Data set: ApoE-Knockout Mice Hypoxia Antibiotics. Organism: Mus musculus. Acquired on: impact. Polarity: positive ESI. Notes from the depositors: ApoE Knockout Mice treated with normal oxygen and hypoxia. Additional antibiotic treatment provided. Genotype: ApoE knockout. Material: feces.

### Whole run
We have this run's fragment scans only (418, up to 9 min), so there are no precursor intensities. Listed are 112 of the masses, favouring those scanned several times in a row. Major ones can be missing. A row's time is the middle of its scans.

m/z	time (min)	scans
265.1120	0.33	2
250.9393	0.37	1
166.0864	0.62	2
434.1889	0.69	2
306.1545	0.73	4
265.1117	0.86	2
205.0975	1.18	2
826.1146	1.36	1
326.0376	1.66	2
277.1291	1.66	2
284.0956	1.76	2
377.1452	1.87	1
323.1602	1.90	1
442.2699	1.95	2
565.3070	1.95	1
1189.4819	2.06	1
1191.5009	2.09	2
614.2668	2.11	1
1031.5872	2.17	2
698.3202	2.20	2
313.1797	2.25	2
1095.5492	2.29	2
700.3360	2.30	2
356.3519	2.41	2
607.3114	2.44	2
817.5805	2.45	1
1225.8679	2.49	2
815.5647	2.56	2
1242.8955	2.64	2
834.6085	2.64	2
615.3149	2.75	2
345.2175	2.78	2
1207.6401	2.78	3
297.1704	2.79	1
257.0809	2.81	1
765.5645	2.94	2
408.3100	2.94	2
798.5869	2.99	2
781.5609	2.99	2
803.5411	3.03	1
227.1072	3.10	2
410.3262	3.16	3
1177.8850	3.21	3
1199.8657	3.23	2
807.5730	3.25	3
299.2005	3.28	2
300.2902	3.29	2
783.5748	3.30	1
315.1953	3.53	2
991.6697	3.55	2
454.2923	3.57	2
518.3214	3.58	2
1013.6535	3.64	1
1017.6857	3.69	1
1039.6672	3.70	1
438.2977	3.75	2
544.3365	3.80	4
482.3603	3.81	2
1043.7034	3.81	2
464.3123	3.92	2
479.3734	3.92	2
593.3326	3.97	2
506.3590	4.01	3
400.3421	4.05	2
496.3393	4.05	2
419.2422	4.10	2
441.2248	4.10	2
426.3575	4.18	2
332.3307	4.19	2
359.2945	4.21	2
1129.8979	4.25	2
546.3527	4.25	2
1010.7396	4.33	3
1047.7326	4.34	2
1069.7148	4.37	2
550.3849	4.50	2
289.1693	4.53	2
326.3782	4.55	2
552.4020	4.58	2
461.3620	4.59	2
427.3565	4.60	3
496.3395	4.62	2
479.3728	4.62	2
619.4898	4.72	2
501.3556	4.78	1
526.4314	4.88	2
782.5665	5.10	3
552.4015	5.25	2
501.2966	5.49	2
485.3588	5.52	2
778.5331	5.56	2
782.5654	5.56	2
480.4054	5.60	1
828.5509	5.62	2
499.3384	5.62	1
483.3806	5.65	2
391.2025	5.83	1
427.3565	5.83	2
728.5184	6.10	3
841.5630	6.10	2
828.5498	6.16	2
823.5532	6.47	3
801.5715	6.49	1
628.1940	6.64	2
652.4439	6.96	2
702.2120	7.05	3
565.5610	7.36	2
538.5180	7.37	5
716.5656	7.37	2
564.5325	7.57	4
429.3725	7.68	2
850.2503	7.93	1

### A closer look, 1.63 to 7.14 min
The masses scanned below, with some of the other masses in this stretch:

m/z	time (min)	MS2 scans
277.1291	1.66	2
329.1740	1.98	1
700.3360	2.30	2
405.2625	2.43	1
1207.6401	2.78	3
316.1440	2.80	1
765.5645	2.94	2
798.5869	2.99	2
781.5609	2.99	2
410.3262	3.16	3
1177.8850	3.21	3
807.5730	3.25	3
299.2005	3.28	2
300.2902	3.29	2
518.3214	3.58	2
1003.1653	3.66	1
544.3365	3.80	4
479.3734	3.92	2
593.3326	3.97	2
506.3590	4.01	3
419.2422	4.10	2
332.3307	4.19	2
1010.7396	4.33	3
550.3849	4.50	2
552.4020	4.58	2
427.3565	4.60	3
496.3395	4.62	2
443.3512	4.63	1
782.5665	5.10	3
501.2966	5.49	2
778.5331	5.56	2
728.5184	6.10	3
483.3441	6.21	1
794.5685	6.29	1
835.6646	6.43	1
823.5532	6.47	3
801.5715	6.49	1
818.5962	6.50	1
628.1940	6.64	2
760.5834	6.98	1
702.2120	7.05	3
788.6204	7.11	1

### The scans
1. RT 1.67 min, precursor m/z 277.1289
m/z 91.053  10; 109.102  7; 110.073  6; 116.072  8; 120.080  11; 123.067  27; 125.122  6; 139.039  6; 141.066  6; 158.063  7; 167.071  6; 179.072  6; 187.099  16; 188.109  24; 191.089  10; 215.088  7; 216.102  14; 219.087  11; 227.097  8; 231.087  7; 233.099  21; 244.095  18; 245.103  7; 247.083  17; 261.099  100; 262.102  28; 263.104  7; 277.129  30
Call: Level 3: C13H16N4O3 | [M+H]+ | 3-Desmethyltrimethoprim or isomer | n1cc(Cc2cc(O)c(OC)c(OC)c2)c(N)nc1N The spectrum does not separate it from 4-Desmethyltrimethoprim (COc1cc(Cc2cnc(N)nc2N)cc(OC)c1O).
Fragment ions: 123.067 = C5H7N4+ (C8H10O3 lost) | 167.071 = C9H11O3+ (C4H6N4 lost) | 187.099 = C10H11N4+ (C3H6O3 lost) | 219.087 = C10H11N4O2+ (C3H6O lost) | 231.087 = C11H11N4O2+ (C2H6O lost) | 244.095 = C12H12N4O2+• | 245.103 = C12H13N4O2+ (CH4O lost) | 247.083 = C11H11N4O3+ (C2H6 lost) | 261.099 = C12H13N4O3+ (CH4 lost) | 277.129 = precursor

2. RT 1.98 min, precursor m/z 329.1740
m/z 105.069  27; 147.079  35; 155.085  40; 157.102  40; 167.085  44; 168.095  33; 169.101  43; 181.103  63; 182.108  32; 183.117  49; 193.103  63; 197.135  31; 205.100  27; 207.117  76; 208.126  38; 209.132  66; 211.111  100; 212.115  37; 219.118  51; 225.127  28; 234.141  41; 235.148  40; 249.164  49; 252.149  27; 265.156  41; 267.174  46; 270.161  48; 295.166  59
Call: Ion formula C20H25O4+; adduct and structure open.
Fragment ions: 155.085 = C12H11+ (C8H14O4 lost) | 157.102 = C12H13+ (C8H12O4 lost) | 167.085 = C13H11+ (C7H14O4 lost) | 168.095 = C13H12+• | 169.101 = C13H13+ (C7H12O4 lost) | 183.117 = C14H15+ (C6H10O4 lost) | 193.103 = C15H13+ (C5H12O4 lost) | 207.117 = C16H15+ (C4H10O4 lost) | 208.126 = C16H16+• | 209.132 = C16H17+ (C4H8O4 lost) | 211.111 = C15H15O+ (C5H10O3 lost) | 219.118 = C17H15+ | 225.127 = C16H17O+ (C4H8O3 lost) | 234.141 = C18H18+• | 235.148 = C18H19+ (C2H6O4 lost) | 249.164 = C19H21+ (CH4O4 lost) | 267.174 = C19H23O+ (CH2O3 lost) | 270.161 = C18H22O2+•

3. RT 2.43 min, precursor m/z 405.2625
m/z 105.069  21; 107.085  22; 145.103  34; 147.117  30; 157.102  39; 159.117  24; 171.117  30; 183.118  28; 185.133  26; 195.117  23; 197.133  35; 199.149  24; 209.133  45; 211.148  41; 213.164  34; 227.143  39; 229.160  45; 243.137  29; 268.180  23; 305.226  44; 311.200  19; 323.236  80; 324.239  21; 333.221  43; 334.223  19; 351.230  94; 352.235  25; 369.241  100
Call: C24H37O5+; most likely C24H36O5 as [M+H]+. No structure assigned. Class: Steroids and steroid derivatives.
Fragment ions: 105.069 = C8H9+ | 107.085 = C8H11+ | 147.117 = C11H15+ | 157.102 = C12H13+ | 159.117 = C12H15+ | 171.117 = C13H15+ | 183.118 = C14H15+ | 185.133 = C14H17+ | 195.117 = C15H15+ | 197.133 = C15H17+ | 199.149 = C15H19+ | 209.133 = C16H17+ | 211.148 = C16H19+ (C8H18O5 lost) | 213.164 = C16H21+ (C8H16O5 lost) | 227.143 = C16H19O+ (C8H18O4 lost) | 229.160 = C16H21O+ (C8H16O4 lost) | 243.137 = C16H19O2+ (C8H18O3 lost) | 305.226 = C23H29+ | 311.200 = C21H27O2+ | 323.236 = C23H31O+ | 333.221 = C24H29O+ | 351.230 = C24H31O2+ (3 H2O lost) | 369.241 = C24H33O3+ (2 H2O lost)
Possible structures for C24H36O5 [M+H]+ (probability): 10% 7beta-hydroxy-3,12-dioxo-5beta-cholan-24-oate, CC(CCC(=O)O)C1CCC2C3C(O)CC4CC(=O)CCC4(C)C3CC(=O)C12C | 90% none of these

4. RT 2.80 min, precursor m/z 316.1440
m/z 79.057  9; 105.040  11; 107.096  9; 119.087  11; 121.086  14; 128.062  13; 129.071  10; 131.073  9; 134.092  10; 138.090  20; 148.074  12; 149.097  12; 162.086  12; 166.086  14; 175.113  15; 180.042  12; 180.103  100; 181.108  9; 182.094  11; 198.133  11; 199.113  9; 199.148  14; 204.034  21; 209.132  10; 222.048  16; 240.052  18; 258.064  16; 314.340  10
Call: Fragments with one fitting formula: 149.097 C10H13O+, 129.071 C10H9+, 121.086 C5H13O3+, 119.087 C9H11+.

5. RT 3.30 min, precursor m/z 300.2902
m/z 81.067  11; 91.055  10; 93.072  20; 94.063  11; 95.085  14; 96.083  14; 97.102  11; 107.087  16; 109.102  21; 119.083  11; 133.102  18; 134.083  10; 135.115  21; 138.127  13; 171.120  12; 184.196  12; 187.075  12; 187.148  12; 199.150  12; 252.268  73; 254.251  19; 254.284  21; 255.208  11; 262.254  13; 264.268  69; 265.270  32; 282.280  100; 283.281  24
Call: C18H37NO2, [M+H]+: SPB 18:1;O2 or an isomer (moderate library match). Only the carbons, unsaturation and extra oxygens of the chain are known. Belongs to sphingoid base.
Fragment ions: 91.055 = C7H7+ | 95.085 = C7H11+ | 97.102 = C7H13+ | 107.087 = C8H11+ | 109.102 = C8H13+ | 252.268 = C17H34N+ (CH4O2 lost) | 254.284 = C17H36N+ (CH2O2 lost) | 264.268 = C18H34N+ (2 H2O lost) | 282.280 = C18H36NO+ (H2O lost)

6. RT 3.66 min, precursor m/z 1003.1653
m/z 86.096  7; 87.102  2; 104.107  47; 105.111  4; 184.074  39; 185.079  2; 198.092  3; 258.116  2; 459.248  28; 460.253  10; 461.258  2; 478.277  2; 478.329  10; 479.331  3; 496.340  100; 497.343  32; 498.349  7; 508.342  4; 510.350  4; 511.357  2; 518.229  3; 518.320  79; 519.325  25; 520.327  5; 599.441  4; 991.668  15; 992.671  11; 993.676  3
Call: Fragments with one fitting formula: 104.107 C5H14NO+, 86.096 C5H12N+. Often a marker: 104.107 (choline); isomers are possible.

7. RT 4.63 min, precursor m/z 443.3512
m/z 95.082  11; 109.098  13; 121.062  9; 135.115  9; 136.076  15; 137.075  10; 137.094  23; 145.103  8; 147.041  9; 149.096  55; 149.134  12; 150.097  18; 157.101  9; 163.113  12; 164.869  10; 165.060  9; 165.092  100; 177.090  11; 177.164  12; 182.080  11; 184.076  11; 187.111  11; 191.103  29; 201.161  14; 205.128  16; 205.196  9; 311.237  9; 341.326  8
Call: Ion formula C29H47O3+; adduct and structure open. Class: Prenol lipids.
Fragment ions: 149.096 = C10H13O+ | 149.134 = C11H17+ | 157.101 = C12H13+ | 163.113 = C11H15O+ | 165.092 = C10H13O2+ | 177.090 = C11H13O2+ | 177.164 = C13H21+ | 187.111 = C13H15O+ | 205.196 = C15H25+ | 311.237 = C22H31O+ (C7H16O2 lost)

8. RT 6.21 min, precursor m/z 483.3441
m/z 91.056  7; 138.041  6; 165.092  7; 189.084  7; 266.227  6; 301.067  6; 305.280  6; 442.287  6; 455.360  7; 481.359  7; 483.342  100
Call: Tentative composition C29H48NaO4+. Another ion of the same compound would help confirm this.

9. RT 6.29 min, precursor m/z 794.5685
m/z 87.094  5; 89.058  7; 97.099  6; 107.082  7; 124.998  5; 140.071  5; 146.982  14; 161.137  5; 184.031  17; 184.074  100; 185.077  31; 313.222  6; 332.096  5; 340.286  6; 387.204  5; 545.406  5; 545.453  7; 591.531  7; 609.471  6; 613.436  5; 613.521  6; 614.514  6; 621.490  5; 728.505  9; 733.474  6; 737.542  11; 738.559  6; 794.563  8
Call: Tentative composition C45H81NO8P+.
Fragment ions: 140.071 = C7H10NO2+ | 184.074 = C5H15NO4P+ | 340.286 = C20H38NO3+ | 613.521 = C40H69O4+ (C5H12NO4P lost) | 614.514 = C39H68NO4+ (C6H13O4P lost) | 728.505 = C43H71NO6P+ | 737.542 = C42H76NO7P+• | 794.563 = precursor

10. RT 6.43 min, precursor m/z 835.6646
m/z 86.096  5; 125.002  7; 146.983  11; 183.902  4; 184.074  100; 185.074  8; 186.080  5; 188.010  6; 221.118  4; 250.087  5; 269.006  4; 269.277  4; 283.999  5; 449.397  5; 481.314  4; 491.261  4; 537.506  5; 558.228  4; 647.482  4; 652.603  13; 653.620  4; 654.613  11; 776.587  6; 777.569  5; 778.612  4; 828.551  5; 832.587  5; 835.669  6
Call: C49H92N2O6P+; most likely C49H91N2O6P as [M+H]+. No structure assigned. Class: Sphingolipids.
Fragment ions: 86.096 = C5H12N+ | 184.074 = C5H15NO4P+ | 188.010 = C6H7NO4P+ | 221.118 = C13H17O3+ | 250.087 = C16H12NO2+ | 537.506 = C38H65O+ | 652.603 = C44H78NO2+ (C5H14NO4P lost) | 778.612 = C46H85NO6P+ (C3H7N lost) | 835.669 = precursor

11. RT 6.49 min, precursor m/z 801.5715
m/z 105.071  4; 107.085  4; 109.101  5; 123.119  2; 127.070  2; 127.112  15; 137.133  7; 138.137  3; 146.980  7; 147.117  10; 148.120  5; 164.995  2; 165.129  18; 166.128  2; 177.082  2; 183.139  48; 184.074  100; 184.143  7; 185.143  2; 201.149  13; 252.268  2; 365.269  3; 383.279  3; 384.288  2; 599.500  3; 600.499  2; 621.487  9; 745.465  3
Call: Fragments with one fitting formula: 165.129 C11H17O+, 147.117 C11H15+, 137.133 C10H17+.

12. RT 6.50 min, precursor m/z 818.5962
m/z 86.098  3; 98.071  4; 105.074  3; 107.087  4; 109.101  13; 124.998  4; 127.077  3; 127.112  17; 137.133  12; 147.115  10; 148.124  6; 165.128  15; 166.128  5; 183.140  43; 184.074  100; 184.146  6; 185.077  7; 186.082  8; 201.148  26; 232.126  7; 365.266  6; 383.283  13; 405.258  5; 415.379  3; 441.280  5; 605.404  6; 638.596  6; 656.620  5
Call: Fragments with one fitting formula: 137.133 C10H17+, 109.101 C8H13+.

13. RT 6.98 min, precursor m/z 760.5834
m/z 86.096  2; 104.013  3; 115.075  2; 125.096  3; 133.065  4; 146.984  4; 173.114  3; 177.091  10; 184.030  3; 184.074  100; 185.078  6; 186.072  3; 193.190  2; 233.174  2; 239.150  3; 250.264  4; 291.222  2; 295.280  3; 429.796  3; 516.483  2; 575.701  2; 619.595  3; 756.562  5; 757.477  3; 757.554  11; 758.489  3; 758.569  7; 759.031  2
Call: C42H83NO8P+; most likely C42H82NO8P as [M+H]+. No structure assigned. Class: Glycerophospholipids.
Fragment ions: 146.984 = C4H4O4P+ | 177.091 = C11H13O2+ | 184.074 = C5H15NO4P+

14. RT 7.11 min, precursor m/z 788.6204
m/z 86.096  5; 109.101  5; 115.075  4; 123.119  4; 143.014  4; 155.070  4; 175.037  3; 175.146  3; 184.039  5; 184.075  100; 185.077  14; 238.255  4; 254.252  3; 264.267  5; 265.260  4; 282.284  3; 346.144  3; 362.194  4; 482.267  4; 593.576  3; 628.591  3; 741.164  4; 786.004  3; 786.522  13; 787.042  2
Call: C44H87NO8P+; most likely C44H86NO8P as [M+H]+. No structure assigned. A better scan would help confirm this.
Fragment ions: 86.096 = C5H12N+ | 109.101 = C8H13+ | 184.039 = C11H6NO2+ | 264.267 = C18H34N+

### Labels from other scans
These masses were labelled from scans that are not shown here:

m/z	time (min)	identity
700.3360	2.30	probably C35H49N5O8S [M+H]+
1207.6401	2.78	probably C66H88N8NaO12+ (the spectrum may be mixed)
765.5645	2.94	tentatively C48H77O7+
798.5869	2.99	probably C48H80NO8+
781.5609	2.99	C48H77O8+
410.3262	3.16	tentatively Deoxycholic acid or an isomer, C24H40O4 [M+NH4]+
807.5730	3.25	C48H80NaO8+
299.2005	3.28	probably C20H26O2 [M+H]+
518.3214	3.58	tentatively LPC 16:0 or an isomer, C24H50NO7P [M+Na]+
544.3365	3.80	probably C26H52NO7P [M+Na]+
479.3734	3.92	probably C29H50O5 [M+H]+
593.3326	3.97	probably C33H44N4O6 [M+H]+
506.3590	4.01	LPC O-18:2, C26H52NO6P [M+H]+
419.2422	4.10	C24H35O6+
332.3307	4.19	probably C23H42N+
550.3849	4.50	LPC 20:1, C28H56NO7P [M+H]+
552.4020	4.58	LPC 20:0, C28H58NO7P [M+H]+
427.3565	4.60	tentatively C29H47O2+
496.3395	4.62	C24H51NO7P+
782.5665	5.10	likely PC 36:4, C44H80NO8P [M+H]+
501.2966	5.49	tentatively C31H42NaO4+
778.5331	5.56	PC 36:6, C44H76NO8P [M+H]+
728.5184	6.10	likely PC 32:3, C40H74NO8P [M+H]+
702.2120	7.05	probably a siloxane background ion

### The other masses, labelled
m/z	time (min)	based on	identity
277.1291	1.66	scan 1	tentatively 3-Desmethyltrimethoprim or an isomer, C13H16N4O3 [M+H]+
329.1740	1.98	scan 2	C20H25O4+
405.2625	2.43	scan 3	probably C24H36O5 [M+H]+
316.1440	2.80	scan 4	unassigned
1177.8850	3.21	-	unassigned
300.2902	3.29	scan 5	tentatively SPB 18:1;O2 or an isomer, C18H37NO2 [M+H]+
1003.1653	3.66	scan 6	unassigned
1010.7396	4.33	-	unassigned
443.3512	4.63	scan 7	C29H47O3+
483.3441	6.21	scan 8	tentatively C29H48NaO4+
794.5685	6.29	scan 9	tentatively C45H81NO8P+
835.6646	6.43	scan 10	probably C49H91N2O6P [M+H]+
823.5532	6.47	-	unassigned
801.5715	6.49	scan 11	unassigned
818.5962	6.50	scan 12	unassigned
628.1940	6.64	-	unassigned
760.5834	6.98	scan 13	probably C42H82NO8P [M+H]+
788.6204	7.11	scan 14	probably C44H86NO8P [M+H]+